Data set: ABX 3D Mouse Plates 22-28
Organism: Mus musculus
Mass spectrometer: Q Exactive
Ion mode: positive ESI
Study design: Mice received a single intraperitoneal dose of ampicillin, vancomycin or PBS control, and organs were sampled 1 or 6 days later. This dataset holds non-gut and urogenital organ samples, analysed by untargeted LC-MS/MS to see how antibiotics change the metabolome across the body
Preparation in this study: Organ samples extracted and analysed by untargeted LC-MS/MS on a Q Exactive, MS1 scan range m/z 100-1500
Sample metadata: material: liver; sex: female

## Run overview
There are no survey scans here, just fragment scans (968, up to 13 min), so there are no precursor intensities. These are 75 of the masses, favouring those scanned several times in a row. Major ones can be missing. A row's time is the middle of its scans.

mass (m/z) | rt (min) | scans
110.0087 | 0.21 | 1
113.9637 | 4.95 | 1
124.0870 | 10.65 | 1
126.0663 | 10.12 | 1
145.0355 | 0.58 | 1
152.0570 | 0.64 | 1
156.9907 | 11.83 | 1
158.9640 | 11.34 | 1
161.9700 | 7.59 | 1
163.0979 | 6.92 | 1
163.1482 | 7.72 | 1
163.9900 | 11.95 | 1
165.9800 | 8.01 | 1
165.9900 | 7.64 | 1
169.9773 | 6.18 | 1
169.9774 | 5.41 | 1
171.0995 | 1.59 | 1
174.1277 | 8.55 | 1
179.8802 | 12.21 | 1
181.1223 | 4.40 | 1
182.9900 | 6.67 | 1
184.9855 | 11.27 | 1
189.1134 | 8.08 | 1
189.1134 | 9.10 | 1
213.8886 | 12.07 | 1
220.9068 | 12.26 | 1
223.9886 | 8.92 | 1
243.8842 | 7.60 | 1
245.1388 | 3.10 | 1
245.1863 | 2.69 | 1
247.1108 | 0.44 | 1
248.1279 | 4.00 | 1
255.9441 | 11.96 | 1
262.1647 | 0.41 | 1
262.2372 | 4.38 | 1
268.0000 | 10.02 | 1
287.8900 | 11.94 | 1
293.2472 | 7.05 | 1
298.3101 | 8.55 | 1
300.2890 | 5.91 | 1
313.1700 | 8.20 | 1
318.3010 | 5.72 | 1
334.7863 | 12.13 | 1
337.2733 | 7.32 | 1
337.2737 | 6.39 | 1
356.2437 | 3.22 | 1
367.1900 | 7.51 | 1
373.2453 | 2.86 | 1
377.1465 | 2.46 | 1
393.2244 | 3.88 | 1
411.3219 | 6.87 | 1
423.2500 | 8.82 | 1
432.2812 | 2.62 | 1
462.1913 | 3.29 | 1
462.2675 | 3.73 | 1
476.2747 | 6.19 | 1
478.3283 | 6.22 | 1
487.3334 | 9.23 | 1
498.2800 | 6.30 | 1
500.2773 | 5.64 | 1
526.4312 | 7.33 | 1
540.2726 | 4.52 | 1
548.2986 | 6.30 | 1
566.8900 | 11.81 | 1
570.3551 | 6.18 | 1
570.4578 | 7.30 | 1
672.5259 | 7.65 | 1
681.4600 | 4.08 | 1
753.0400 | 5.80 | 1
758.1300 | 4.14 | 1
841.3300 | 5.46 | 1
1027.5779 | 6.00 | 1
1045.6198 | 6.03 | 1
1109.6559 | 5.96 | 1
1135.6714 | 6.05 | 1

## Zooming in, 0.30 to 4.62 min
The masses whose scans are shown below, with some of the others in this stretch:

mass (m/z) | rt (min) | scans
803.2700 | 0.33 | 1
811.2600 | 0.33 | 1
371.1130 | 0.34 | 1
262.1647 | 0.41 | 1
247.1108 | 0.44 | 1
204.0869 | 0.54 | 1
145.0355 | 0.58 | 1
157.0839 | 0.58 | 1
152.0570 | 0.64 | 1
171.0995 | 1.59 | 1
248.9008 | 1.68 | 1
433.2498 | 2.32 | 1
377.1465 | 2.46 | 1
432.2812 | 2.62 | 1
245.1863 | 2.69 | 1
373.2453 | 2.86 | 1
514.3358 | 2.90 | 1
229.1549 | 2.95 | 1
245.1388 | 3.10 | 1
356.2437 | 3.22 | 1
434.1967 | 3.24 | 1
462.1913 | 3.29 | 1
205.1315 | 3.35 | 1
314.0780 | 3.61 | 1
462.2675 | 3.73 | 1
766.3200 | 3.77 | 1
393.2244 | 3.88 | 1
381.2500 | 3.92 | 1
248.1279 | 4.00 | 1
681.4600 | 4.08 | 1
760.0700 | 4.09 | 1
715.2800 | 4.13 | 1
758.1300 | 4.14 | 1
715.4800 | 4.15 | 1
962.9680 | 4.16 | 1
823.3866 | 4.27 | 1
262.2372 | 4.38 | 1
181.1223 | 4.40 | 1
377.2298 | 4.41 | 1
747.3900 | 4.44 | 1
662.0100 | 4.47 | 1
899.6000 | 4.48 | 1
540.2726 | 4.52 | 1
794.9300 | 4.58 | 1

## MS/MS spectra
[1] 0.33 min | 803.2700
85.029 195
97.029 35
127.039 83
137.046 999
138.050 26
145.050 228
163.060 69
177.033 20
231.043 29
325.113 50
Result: Low-mass fragments fit 137.046 C5H5N4O+, 127.039 C6H7O3+, 85.029 C4H5O2+.

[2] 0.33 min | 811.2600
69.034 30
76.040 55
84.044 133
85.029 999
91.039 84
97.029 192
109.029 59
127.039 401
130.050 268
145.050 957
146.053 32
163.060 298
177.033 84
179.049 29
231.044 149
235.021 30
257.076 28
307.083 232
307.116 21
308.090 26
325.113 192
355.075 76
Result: Low-mass fragments fit 130.050 C5H8NO3+, 127.039 C6H7O3+, 109.029 C6H5O2+, 97.029 C5H5O2+, 91.039 C3H7O3+, 85.029 C4H5O2+, 84.044 C4H6NO+, 76.040 C2H6NO2+.

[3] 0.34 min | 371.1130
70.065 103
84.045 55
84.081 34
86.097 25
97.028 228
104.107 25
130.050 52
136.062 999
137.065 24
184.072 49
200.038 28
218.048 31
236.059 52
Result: Tentatively s-adenosyl-l-cysteine, Nc1ncnc2c1ncn2C1OC(CSCC(N)C(=O)O)C(O)C1O (C13H18N6O5S, [M+H]+).
Peaks:
  70.065: C4H8N+
  84.045: C4H6NO+
  97.028: C5H5O2+
  130.050: C5H8NO3+
  136.062: C5H6N5+
  236.059: C8H14NO5S+
Chance of each structure for C13H18N6O5S [M+H]+:
  s-adenosyl-l-cysteine, Nc1ncnc2c1ncn2C1OC(CSCC(N)C(=O)O)C(O)C1O, p=0.70
  other, p=0.30

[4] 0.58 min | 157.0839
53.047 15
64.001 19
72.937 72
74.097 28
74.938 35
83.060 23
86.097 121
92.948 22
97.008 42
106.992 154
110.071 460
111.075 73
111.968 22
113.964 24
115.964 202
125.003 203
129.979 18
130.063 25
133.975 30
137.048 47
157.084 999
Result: Low-mass fragments fit 110.071 C5H8N3+, 83.060 C4H7N2+. Possible markers: 110.071 (histidine immonium).

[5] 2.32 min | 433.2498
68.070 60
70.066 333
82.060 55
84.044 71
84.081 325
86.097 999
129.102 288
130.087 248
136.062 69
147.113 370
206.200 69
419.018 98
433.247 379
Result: C19H37N4O5S+; most likely C19H36N4O5S as [M+H]+. No structure assigned.
Peaks:
  70.066: C4H8N+
  84.044: C4H6NO+
  84.081: C5H10N+
  86.097: C5H12N+
  129.102: C6H13N2O+
  130.087: C6H12NO2+
  147.113: C6H15N2O2+
  433.247: C19H37N4O5S+ (precursor)

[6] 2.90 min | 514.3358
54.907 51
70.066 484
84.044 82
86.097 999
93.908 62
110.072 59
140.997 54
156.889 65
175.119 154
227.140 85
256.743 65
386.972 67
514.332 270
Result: Low-mass fragments fit 110.072 C5H8N3+, 86.097 C5H12N+, 84.044 C4H6NO+, 70.066 C4H8N+. Possible markers: 86.097 (leucine or isoleucine immonium), 70.066 (proline immonium).

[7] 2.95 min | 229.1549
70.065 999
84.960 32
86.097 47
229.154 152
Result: C11H21N2O3+; most likely C11H20N2O3 as [M+H]+. No structure assigned.
Peaks:
  70.065: C4H8N+
  86.097: C5H12N+
  229.154: C11H21N2O3+ (precursor)
Chance of each structure for C11H20N2O3 [M+H]+:
  Pro-ile, CCC(C)C(NC(=O)C1CCCN1)C(=O)O, p=0.15
  Leucylproline, CC(C)CC(N)C(=O)N1CCCC1C(=O)O, p=0.04
  other, p=0.81

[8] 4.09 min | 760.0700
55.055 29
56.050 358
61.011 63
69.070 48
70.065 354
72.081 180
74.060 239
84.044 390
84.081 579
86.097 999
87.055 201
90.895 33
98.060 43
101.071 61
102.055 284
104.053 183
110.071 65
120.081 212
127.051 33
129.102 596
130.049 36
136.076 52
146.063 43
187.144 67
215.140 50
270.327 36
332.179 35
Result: Low-mass fragments fit 136.076 C8H10NO+, 129.102 C6H13N2O+, 120.081 C8H10N+, 110.071 C5H8N3+, 102.055 C4H8NO2+, 101.071 C4H9N2O+, 87.055 C3H7N2O+, 86.097 C5H12N+, 84.081 C5H10N+, 84.044 C4H6NO+, 74.060 C3H8NO+, 72.081 C4H10N+, 70.065 C4H8N+, 56.050 C3H6N+. Possible markers: 120.081 (phenylalanine immonium), 86.097 (leucine or isoleucine immonium), 84.081 (lysine or pipecolate immonium).

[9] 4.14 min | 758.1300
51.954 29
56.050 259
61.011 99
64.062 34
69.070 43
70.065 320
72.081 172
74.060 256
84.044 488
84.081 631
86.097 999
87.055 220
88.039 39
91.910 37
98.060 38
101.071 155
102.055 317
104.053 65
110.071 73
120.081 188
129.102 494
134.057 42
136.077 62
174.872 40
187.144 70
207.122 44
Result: Low-mass fragments fit 129.102 C6H13N2O+, 120.081 C8H10N+, 110.071 C5H8N3+, 102.055 C4H8NO2+, 101.071 C4H9N2O+, 87.055 C3H7N2O+, 86.097 C5H12N+, 84.081 C5H10N+, 84.044 C4H6NO+, 74.060 C3H8NO+, 72.081 C4H10N+, 70.065 C4H8N+, 56.050 C3H6N+. Possible markers: 120.081 (phenylalanine immonium), 86.097 (leucine or isoleucine immonium), 84.081 (lysine or pipecolate immonium).

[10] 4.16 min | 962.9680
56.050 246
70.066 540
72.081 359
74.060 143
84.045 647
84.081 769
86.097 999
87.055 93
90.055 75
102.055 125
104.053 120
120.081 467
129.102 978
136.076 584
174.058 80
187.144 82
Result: Low-mass fragments fit 136.076 C8H10NO+, 129.102 C6H13N2O+, 120.081 C8H10N+, 102.055 C4H8NO2+, 90.055 C3H8NO2+, 87.055 C3H7N2O+, 86.097 C5H12N+, 84.081 C5H10N+, 84.045 C4H6NO+, 74.060 C3H8NO+, 72.081 C4H10N+, 70.066 C4H8N+, 56.050 C3H6N+. Possible markers: 136.076 (tyrosine immonium), 120.081 (phenylalanine immonium), 86.097 (leucine or isoleucine immonium).

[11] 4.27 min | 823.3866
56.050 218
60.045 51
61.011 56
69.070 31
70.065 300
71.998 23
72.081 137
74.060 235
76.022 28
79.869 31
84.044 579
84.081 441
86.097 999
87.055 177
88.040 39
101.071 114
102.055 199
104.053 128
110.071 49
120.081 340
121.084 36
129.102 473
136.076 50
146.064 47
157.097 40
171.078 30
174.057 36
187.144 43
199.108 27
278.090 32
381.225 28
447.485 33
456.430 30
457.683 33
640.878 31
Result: Low-mass fragments fit 129.102 C6H13N2O+, 120.081 C8H10N+, 102.055 C4H8NO2+, 101.071 C4H9N2O+, 87.055 C3H7N2O+, 86.097 C5H12N+, 84.081 C5H10N+, 84.044 C4H6NO+, 74.060 C3H8NO+, 72.081 C4H10N+, 70.065 C4H8N+, 60.045 C2H6NO+, 56.050 C3H6N+. Possible markers: 120.081 (phenylalanine immonium), 86.097 (leucine or isoleucine immonium), 84.081 (lysine or pipecolate immonium).

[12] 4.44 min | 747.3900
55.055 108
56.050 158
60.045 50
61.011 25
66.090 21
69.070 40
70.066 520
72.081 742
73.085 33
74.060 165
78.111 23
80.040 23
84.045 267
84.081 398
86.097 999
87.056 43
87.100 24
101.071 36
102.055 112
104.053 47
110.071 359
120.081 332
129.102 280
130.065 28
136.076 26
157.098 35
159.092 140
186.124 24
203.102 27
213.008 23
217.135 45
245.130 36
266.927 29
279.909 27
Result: Low-mass fragments fit 159.092 C10H11N2+, 129.102 C6H13N2O+, 120.081 C8H10N+, 110.071 C5H8N3+, 102.055 C4H8NO2+, 86.097 C5H12N+, 84.081 C5H10N+, 84.045 C4H6NO+, 74.060 C3H8NO+, 72.081 C4H10N+, 70.066 C4H8N+, 56.050 C3H6N+, 55.055 C4H7+. Possible markers: 120.081 (phenylalanine immonium), 110.071 (histidine immonium), 86.097 (leucine or isoleucine immonium).

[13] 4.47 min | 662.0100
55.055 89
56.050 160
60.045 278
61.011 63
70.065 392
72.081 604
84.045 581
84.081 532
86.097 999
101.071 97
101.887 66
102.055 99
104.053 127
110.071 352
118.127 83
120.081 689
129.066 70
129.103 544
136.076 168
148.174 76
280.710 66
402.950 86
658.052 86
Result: Low-mass fragments fit 136.076 C8H10NO+, 129.103 C6H13N2O+, 129.066 C5H9N2O2+, 120.081 C8H10N+, 110.071 C5H8N3+, 102.055 C4H8NO2+, 101.071 C4H9N2O+, 86.097 C5H12N+, 84.081 C5H10N+, 84.045 C4H6NO+, 72.081 C4H10N+, 70.065 C4H8N+, 60.045 C2H6NO+, 56.050 C3H6N+, 55.055 C4H7+. Possible markers: 136.076 (tyrosine immonium), 120.081 (phenylalanine immonium), 110.071 (histidine immonium).

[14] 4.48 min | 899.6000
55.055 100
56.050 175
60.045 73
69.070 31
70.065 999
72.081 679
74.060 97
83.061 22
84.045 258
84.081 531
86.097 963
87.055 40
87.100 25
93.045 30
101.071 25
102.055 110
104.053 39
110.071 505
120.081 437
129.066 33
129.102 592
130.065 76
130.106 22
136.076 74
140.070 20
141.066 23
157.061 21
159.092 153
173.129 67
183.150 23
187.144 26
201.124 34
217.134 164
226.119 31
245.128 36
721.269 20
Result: Low-mass fragments fit 173.129 C8H17N2O2+, 159.092 C10H11N2+, 136.076 C8H10NO+, 130.065 C9H8N+, 129.102 C6H13N2O+, 120.081 C8H10N+, 110.071 C5H8N3+, 102.055 C4H8NO2+, 86.097 C5H12N+, 84.081 C5H10N+, 84.045 C4H6NO+, 74.060 C3H8NO+, 72.081 C4H10N+, 70.065 C4H8N+, 60.045 C2H6NO+, 56.050 C3H6N+, 55.055 C4H7+. Possible markers: 159.092 (tryptophan immonium), 120.081 (phenylalanine immonium), 110.071 (histidine immonium).

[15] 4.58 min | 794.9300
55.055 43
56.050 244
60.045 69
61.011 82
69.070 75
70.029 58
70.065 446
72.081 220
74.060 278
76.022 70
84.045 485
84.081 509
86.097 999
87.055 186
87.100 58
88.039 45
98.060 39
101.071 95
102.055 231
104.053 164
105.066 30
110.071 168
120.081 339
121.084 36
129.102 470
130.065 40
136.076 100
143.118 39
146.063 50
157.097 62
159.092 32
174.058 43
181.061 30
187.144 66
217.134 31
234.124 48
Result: Low-mass fragments fit 136.076 C8H10NO+, 129.102 C6H13N2O+, 120.081 C8H10N+, 110.071 C5H8N3+, 102.055 C4H8NO2+, 101.071 C4H9N2O+, 87.055 C3H7N2O+, 86.097 C5H12N+, 84.081 C5H10N+, 84.045 C4H6NO+, 74.060 C3H8NO+, 72.081 C4H10N+, 70.065 C4H8N+, 70.029 C3H4NO+, 69.070 C5H9+, 60.045 C2H6NO+, 56.050 C3H6N+. Possible markers: 120.081 (phenylalanine immonium), 110.071 (histidine immonium), 86.097 (leucine or isoleucine immonium).

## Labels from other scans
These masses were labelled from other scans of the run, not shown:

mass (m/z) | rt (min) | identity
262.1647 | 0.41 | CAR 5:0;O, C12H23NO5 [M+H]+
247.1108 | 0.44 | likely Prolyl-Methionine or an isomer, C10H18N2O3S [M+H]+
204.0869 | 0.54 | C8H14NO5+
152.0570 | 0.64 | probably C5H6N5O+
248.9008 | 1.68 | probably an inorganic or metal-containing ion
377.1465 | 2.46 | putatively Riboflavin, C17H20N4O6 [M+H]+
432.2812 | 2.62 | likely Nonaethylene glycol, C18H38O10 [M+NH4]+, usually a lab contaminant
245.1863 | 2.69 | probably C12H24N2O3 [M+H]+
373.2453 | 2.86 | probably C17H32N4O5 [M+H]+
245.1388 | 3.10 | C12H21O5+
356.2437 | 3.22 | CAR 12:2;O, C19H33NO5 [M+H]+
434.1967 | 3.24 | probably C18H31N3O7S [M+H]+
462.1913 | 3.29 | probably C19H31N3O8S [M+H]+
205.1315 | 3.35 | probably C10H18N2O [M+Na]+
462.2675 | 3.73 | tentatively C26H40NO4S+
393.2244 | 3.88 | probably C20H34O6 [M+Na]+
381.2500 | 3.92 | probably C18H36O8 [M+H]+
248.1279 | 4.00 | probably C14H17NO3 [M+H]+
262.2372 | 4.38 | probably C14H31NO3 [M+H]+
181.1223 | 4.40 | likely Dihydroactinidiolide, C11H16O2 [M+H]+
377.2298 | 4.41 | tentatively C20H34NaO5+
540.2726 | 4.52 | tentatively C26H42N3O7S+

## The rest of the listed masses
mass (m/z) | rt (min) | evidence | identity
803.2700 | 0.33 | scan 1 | unassigned
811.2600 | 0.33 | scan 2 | unassigned
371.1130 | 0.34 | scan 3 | tentatively s-adenosyl-l-cysteine, C13H18N6O5S [M+H]+
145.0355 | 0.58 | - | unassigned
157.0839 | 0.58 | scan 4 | unassigned
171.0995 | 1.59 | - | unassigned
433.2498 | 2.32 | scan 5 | probably C19H36N4O5S [M+H]+
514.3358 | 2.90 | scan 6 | unassigned
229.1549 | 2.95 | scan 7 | probably C11H20N2O3 [M+H]+
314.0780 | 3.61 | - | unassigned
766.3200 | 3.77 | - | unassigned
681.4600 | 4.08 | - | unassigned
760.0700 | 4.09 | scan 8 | unassigned
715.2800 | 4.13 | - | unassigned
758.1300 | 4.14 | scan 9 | unassigned
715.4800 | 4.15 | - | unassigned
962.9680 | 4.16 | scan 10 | unassigned
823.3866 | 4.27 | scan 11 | unassigned
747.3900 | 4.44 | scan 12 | unassigned
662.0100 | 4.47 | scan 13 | unassigned
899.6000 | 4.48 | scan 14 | unassigned
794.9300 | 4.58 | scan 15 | unassigned